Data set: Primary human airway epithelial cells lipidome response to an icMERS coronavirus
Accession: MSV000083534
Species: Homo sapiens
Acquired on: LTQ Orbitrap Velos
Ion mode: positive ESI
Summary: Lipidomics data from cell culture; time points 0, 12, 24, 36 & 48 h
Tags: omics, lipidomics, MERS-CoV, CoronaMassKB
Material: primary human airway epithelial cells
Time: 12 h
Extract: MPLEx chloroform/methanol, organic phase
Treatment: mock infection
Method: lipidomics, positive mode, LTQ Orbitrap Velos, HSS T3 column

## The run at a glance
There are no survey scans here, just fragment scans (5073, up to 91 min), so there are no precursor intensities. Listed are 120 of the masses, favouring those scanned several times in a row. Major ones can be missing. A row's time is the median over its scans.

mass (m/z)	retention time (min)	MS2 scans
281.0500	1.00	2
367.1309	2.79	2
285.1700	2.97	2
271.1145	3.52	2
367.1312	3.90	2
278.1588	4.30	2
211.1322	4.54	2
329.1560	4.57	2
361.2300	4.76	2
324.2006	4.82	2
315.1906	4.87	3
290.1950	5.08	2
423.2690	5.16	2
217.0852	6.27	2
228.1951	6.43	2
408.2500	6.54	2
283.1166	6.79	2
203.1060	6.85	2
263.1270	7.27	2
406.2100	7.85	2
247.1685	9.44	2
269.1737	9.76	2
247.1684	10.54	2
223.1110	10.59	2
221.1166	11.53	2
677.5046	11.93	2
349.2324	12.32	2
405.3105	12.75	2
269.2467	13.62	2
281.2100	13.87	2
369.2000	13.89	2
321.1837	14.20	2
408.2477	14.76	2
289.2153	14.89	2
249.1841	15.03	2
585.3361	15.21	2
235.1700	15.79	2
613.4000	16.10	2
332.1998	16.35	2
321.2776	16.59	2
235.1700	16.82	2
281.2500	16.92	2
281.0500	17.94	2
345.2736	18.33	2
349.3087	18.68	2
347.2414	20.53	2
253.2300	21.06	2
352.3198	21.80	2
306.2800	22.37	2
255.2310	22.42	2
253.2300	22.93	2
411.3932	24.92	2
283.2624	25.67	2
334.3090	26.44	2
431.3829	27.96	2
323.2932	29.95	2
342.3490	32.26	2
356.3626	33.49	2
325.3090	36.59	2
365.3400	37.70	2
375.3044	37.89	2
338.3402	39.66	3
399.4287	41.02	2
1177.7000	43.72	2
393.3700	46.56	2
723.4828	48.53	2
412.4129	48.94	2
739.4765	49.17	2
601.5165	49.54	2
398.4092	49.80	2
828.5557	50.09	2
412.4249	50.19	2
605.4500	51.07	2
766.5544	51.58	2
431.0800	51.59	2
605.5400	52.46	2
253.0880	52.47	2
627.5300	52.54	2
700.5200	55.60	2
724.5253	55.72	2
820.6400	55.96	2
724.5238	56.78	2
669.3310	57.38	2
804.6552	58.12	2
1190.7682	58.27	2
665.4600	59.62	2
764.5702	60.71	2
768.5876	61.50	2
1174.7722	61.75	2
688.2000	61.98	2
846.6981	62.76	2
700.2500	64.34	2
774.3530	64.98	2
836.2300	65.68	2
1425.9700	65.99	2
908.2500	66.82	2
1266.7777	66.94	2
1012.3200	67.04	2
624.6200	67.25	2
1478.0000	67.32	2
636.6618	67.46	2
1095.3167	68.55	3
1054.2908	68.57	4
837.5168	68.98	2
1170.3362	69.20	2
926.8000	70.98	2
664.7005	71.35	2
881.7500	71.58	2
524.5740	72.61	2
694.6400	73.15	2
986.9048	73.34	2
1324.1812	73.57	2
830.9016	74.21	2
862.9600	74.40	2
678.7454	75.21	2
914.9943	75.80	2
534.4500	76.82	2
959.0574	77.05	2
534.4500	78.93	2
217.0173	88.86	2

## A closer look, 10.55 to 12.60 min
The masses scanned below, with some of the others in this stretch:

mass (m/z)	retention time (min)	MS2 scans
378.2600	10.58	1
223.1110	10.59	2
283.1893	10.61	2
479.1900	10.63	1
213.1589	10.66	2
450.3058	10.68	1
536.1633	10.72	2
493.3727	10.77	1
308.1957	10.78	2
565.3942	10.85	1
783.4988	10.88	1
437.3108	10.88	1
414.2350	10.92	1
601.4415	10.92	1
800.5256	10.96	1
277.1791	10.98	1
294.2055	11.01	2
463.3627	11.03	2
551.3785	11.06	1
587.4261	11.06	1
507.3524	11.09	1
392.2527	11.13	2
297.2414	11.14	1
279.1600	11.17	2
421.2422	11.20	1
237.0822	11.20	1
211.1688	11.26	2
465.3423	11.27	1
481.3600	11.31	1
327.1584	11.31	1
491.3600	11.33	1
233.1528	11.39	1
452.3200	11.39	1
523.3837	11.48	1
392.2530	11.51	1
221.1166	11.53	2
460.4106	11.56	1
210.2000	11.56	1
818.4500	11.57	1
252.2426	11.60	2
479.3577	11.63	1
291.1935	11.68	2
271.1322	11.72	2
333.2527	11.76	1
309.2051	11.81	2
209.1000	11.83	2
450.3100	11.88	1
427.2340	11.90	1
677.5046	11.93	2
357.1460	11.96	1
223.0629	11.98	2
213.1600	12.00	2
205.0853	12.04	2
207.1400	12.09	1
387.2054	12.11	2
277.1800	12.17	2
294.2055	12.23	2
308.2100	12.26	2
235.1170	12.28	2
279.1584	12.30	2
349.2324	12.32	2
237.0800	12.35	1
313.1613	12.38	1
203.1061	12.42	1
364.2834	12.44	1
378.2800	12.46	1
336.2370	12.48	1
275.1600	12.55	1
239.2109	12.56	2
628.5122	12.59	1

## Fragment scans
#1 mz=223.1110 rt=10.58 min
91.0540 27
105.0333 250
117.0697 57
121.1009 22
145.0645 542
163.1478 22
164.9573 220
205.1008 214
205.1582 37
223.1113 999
Ion C16H15O+, likely [M+H]+ of C16H14O; structure open.
Ranked candidates for C16H14O [M+H]+: Dypnone, CC(=CC(=O)c1ccccc1)c1ccccc1, p=0.27 | 2-methyl-1,3-diphenylprop-2-en-1-one, CC(=Cc1ccccc1)C(=O)c1ccccc1, p=0.04 | not listed, p=0.69
Annotated peaks: 91.0540 = C7H7+ | 105.0333 = C7H5O+ | 117.0697 = C9H9+ | 145.0645 = C10H9O+ (loss of C6H6) | 205.1008 = C16H13+ (loss of H2O) | 223.1113 = precursor

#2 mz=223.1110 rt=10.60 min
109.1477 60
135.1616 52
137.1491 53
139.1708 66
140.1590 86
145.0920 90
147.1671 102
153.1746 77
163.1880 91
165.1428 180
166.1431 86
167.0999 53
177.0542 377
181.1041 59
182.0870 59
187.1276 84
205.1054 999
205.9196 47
The ion is C16H15O+. This scan alone may not settle the call. Much of the strong signal is not assigned to this ion.

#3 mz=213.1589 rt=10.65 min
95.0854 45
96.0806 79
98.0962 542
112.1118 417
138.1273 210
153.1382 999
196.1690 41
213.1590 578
Ion C11H21N2O2+, likely [M+H]+ of C11H20N2O2; structure open.
Annotated peaks: 95.0854 = C7H11+ | 96.0806 = C6H10N+ | 98.0962 = C6H12N+ | 112.1118 = C7H14N+ | 138.1273 = C9H16N+ (loss of C2H5NO2) | 153.1382 = C9H17N2+ (loss of C2H4O2) | 213.1590 = precursor

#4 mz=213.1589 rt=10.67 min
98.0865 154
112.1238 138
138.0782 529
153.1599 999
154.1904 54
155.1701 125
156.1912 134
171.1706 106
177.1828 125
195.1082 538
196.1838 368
Best ion formula, uncertain: C11H21N2O2+.

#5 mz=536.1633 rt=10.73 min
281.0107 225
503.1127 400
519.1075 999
Reads as siloxane background ion. This scan alone may not settle the call.

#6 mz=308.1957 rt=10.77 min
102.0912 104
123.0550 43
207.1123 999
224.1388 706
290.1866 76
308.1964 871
Ion C16H26N3O3+, likely [M+H]+ of C16H25N3O3; structure open.
Annotated peaks: 102.0912 = C5H12NO+ | 123.0550 = C6H7N2O+ | 207.1123 = C11H15N2O2+ | 224.1388 = C11H18N3O2+ (loss of C5H8O) | 290.1866 = C16H24N3O2+ (loss of H2O) | 308.1964 = precursor

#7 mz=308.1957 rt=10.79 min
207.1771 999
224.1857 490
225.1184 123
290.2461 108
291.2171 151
The ion is C16H26N3O3+. This scan alone may not settle the call. Much of the strong signal is not assigned to this ion.

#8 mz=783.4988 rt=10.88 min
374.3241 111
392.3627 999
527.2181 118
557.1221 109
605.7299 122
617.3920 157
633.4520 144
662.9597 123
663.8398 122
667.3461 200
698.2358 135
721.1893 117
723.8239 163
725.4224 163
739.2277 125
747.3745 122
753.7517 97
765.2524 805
Best ion formula, uncertain: C44H72NaO10+. Much of the strong signal is not assigned to this ion.

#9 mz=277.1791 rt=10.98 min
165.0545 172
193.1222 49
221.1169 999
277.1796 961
The ion is C17H25O3+.
Annotated peaks: 165.0545 = C9H9O3+ | 193.1222 = C12H17O2+ (loss of C5H8O) | 221.1169 = C13H17O3+ (loss of C4H8) | 277.1796 = precursor

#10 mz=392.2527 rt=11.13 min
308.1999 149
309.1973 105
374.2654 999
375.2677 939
Best ion formula, uncertain: C21H34N3O4+. This scan alone may not settle the call. Much of the strong signal is not assigned to this ion.

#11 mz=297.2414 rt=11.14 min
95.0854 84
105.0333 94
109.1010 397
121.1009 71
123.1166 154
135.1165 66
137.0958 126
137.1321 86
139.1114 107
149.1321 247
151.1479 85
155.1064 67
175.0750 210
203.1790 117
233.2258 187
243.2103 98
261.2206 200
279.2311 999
The ion is C18H33O3+.
Annotated peaks: 95.0854 = C7H11+ | 105.0333 = C7H5O+ | 109.1010 = C8H13+ | 121.1009 = C9H13+ | 123.1166 = C9H15+ | 135.1165 = C10H15+ | 137.0958 = C9H13O+ | 137.1321 = C10H17+ | 139.1114 = C9H15O+ | 149.1321 = C11H17+ | 151.1479 = C11H19+ | 155.1064 = C9H15O2+ | 203.1790 = C15H23+ | 233.2258 = C17H29+ (loss of CH2O2 + H2O) | 243.2103 = C18H27+ (loss of 3 H2O) | 261.2206 = C18H29O+ (loss of 2 H2O) | 279.2311 = C18H31O2+ (loss of H2O)

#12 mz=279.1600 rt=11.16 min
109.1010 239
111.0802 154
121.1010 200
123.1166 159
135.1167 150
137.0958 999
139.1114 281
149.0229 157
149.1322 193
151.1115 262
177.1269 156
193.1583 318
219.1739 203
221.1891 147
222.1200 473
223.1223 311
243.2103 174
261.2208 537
Low-mass fragments fit 151.1115 C10H15O+, 149.1322 C11H17+, 139.1114 C9H15O+, 137.0958 C9H13O+, 135.1167 C10H15+, 123.1166 C9H15+, 121.1010 C9H13+, 111.0802 C7H11O+, 109.1010 C8H13+.

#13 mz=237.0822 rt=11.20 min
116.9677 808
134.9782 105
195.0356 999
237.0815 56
Reads as inorganic or metal-containing ion.

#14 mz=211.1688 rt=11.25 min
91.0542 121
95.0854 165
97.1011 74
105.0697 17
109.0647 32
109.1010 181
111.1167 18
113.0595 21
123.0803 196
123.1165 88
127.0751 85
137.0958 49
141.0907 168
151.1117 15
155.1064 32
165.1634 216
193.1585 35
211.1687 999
Ion C13H23O2+, likely [M+H]+ of C13H22O2; structure open.
Ranked candidates for C13H22O2 [M+H]+: 2-heptyl-3,4-dimethyl-2H-furan-5-one, CCCCCCCC1OC(=O)C(C)=C1C, p=0.18 | 5-methyl-3-(5-methylheptyl)furan-2(5H)-one, CCC(C)CCCCC1=CC(C)OC1=O, p=0.07 | not listed, p=0.75
Annotated peaks: 91.0542 = C7H7+ | 95.0854 = C7H11+ | 97.1011 = C7H13+ | 105.0697 = C8H9+ | 109.0647 = C7H9O+ | 109.1010 = C8H13+ | 111.1167 = C8H15+ | 113.0595 = C6H9O2+ (loss of C7H14) | 123.0803 = C8H11O+ (loss of C5H12O) | 123.1165 = C9H15+ (loss of C4H8O2) | 127.0751 = C7H11O2+ (loss of C6H12) | 137.0958 = C9H13O+ (loss of C4H10O) | 141.0907 = C8H13O2+ (loss of C5H10) | 151.1117 = C10H15O+ (loss of C3H8O) | 155.1064 = C9H15O2+ (loss of C4H8) | 165.1634 = C12H21+ (loss of CH2O2) | 193.1585 = C13H21O+ (loss of H2O) | 211.1687 = precursor

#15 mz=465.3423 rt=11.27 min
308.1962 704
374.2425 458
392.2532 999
Ranked ion formulas (unconfirmed): C25H45N4O4+ 0.16.

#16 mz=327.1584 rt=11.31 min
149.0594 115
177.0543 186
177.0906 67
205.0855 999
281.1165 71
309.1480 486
The ion is C20H23O4+. Class: Organooxygen compounds.
Annotated peaks: 149.0594 = C9H9O2+ | 177.0543 = C10H9O3+ | 177.0906 = C11H13O2+ | 205.0855 = C12H13O3+ | 281.1165 = C18H17O3+ (loss of C2H6O) | 309.1480 = C20H21O3+ (loss of H2O)

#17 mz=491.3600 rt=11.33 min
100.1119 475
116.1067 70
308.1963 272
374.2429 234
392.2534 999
Low-mass fragments fit 116.1067 C6H14NO+, 100.1119 C6H14N+.

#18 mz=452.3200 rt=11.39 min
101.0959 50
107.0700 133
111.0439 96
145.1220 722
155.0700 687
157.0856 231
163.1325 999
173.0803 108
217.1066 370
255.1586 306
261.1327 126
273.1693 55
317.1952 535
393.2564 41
[M+NH4]+ of C22H42O8: Bis[2-(2-butoxyethoxy)ethyl] hexandioate, CCCCOCCOCCOC(=O)CCCCC(=O)OCCOCCOCCCC, or an isomer much like it.
Ranked candidates for C22H42O8 [M+NH4]+: Bis[2-(2-butoxyethoxy)ethyl] hexandioate, CCCCOCCOCCOC(=O)CCCCC(=O)OCCOCCOCCCC, p=0.36 | bis[2-[2-(2-methylpropoxy)ethoxy]ethyl] hexanedioate, CC(C)COCCOCCOC(=O)CCCCC(=O)OCCOCCOCC(C)C, p=0.07 | bis[2-(2-butoxyethoxy)ethyl] 3-methylpentanedioate, CCCCOCCOCCOC(=O)CC(C)CC(=O)OCCOCCOCCCC, p=0.03 | not listed, p=0.54
Annotated peaks: 101.0959 = C6H13O+ | 107.0700 = C4H11O3+ | 111.0439 = C6H7O2+ | 145.1220 = C8H17O2+ | 155.0700 = C8H11O3+ | 157.0856 = C8H13O3+ | 163.1325 = C8H19O3+ | 173.0803 = C8H13O4+ | 217.1066 = C10H17O5+

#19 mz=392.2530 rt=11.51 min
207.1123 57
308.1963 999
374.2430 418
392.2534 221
Ion C21H34N3O4+, likely [M+H]+ of C21H33N3O4; structure open. Class: Benzene and substituted derivatives.
Ranked candidates for C21H33N3O4 [M+H]+: CC(C)(C)C(=O)Nc1cc(NC(=O)C(C)(C)C)c(O)c(NC(=O)C(C)(C)C)c1 (in silico), p=0.04 | CC(C)CC(=O)Nc1cc(NC(=O)CC(C)C)c(O)c(NC(=O)CC(C)C)c1 (in silico), p=0.04 | CCCCC(=O)Nc1cc(NC(=O)CCCC)c(O)c(NC(=O)CCCC)c1 (in silico), p=0.03 | not listed, p=0.89
Annotated peaks: 207.1123 = C11H15N2O2+ | 308.1963 = C16H26N3O3+ (loss of C5H8O) | 374.2430 = C21H32N3O3+ (loss of H2O) | 392.2534 = precursor

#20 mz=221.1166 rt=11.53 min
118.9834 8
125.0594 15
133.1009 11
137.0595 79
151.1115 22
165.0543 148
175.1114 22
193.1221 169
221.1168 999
The ion is C13H17O3+.
Annotated peaks: 125.0594 = C7H9O2+ (loss of C6H8O) | 133.1009 = C10H13+ (loss of C3H4O3) | 137.0595 = C8H9O2+ (loss of C5H8O) | 151.1115 = C10H15O+ (loss of C3H2O2) | 165.0543 = C9H9O3+ (loss of C4H8) | 175.1114 = C12H15O+ (loss of CH2O2) | 193.1221 = C12H17O2+ (loss of CO) | 221.1168 = precursor

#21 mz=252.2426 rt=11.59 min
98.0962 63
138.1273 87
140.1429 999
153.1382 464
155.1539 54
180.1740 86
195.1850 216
Ion C15H30N3+, likely [M+H]+ of C15H29N3; structure open.
Annotated peaks: 98.0962 = C6H12N+ | 138.1273 = C9H16N+ | 140.1429 = C9H18N+ | 153.1382 = C9H17N2+ (loss of C6H13N) | 155.1539 = C9H19N2+ (loss of C6H11N) | 180.1740 = C12H22N+ (loss of C3H8N2) | 195.1850 = C12H23N2+ (loss of C3H7N)

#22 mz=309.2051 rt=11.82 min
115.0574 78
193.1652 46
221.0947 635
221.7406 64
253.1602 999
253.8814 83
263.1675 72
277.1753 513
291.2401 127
The ion is C18H29O4+. This scan alone may not settle the call. Much of the strong signal is not assigned to this ion.

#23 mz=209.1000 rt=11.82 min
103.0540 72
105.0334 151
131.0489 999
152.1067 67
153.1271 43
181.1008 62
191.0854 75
Low-mass fragments fit 103.0540 C8H7+.

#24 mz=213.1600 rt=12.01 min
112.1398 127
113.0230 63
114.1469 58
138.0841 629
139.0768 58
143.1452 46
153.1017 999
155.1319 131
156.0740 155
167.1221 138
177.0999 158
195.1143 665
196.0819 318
The ion is C11H21N2O2+. This scan alone may not settle the call. Much of the strong signal is not assigned to this ion.

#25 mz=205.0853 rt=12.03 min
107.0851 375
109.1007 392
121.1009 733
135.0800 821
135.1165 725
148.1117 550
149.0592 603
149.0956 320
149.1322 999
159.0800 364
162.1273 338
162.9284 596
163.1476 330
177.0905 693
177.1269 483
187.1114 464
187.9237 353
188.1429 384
The ion is C12H13O3+.

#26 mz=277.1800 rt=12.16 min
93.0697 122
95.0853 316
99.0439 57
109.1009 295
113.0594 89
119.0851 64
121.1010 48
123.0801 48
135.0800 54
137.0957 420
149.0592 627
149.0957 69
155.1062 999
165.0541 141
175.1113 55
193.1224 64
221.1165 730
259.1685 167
Low-mass fragments fit 149.0957 C10H13O+, 137.0957 C9H13O+, 119.0851 C9H11+, 113.0594 C6H9O2+, 109.1009 C8H13+, 99.0439 C5H7O2+, 95.0853 C7H11+, 93.0697 C7H9+.

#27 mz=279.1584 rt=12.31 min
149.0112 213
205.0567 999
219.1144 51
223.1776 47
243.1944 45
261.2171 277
The ion is C16H23O4+. This scan alone may not settle the call. Much of the strong signal is not assigned to this ion.

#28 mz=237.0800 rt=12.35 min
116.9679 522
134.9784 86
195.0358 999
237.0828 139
Reads as inorganic or metal-containing ion.

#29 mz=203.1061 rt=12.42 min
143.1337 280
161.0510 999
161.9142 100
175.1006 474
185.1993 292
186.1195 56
Best ion formula, uncertain: C13H15O2+. This scan alone may not settle the call. Much of the strong signal is not assigned to this ion.

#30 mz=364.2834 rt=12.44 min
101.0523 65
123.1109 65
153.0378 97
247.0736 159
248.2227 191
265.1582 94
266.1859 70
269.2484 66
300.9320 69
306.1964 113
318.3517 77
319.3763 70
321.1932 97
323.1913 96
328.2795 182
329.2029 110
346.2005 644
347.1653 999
Best ion formula, uncertain: C22H38NO3+. Much of the strong signal is not assigned to this ion.

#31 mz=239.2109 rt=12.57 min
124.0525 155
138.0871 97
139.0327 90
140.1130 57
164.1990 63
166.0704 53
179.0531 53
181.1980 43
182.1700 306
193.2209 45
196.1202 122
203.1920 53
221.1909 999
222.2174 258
The ion is C14H27N2O+. This scan alone may not settle the call. Much of the strong signal is not assigned to this ion.

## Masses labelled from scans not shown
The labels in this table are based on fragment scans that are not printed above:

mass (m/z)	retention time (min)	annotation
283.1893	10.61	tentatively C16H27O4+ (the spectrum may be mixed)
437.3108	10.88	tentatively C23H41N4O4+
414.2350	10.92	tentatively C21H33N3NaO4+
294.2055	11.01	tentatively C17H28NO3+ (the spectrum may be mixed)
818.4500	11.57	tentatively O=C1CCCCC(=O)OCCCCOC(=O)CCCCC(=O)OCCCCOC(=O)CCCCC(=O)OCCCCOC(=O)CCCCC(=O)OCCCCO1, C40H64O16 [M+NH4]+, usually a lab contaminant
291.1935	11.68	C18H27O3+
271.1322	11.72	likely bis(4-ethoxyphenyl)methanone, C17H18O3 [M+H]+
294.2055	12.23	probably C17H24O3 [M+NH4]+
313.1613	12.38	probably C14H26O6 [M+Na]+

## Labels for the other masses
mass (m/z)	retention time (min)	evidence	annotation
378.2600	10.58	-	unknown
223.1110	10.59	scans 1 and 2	probably C16H14O [M+H]+
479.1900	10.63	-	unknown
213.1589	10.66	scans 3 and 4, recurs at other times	probably C11H20N2O2 [M+H]+ (perhaps background, or a peak's tail)
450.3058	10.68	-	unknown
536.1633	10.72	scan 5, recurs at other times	probably a siloxane background ion (perhaps background, or a peak's tail)
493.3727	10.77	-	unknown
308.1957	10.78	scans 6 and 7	probably C16H25N3O3 [M+H]+
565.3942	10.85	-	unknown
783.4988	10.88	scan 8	tentatively C44H72NaO10+ (the spectrum may be mixed)
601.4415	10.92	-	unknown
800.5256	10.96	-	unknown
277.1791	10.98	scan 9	C17H25O3+
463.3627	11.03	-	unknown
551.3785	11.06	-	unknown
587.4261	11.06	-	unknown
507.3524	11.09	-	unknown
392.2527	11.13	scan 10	tentatively C21H34N3O4+ (the spectrum may be mixed)
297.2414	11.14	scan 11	C18H33O3+
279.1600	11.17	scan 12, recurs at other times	unknown (perhaps background, or a peak's tail)
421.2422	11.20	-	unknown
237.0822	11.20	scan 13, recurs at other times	probably an inorganic or metal-containing ion (perhaps background, or a peak's tail)
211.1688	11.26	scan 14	probably C13H22O2 [M+H]+
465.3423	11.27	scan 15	unknown
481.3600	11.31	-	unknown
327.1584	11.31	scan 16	C20H23O4+
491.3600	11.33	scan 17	unknown
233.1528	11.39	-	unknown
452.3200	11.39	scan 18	Bis[2-(2-butoxyethoxy)ethyl] hexandioate or an isomer, C22H42O8 [M+NH4]+, usually a lab contaminant
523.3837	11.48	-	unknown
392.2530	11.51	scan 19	probably C21H33N3O4 [M+H]+
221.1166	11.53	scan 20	C13H17O3+
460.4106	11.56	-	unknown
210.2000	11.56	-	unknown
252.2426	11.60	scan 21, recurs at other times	probably C15H29N3 [M+H]+ (perhaps background, or a peak's tail)
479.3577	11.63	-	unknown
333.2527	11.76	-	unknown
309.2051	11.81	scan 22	probably C18H29O4+ (the spectrum may be mixed)
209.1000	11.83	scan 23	unknown
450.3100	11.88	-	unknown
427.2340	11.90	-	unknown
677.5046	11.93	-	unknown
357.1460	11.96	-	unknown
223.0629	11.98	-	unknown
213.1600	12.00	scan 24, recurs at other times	probably C11H21N2O2+ (the spectrum may be mixed) (perhaps background, or a peak's tail)
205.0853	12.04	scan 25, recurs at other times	probably C12H13O3+ (perhaps background, or a peak's tail)
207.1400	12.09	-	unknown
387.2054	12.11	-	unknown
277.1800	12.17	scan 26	unknown
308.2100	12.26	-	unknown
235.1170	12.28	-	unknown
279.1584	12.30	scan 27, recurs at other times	probably C16H23O4+ (the spectrum may be mixed) (perhaps background, or a peak's tail)
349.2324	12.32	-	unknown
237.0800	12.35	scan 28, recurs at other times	probably an inorganic or metal-containing ion (perhaps background, or a peak's tail)
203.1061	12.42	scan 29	tentatively C13H15O2+ (the spectrum may be mixed)
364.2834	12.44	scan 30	tentatively C22H38NO3+ (the spectrum may be mixed)
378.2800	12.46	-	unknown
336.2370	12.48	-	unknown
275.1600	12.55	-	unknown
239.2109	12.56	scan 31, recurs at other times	probably C14H27N2O+ (the spectrum may be mixed) (perhaps background, or a peak's tail)
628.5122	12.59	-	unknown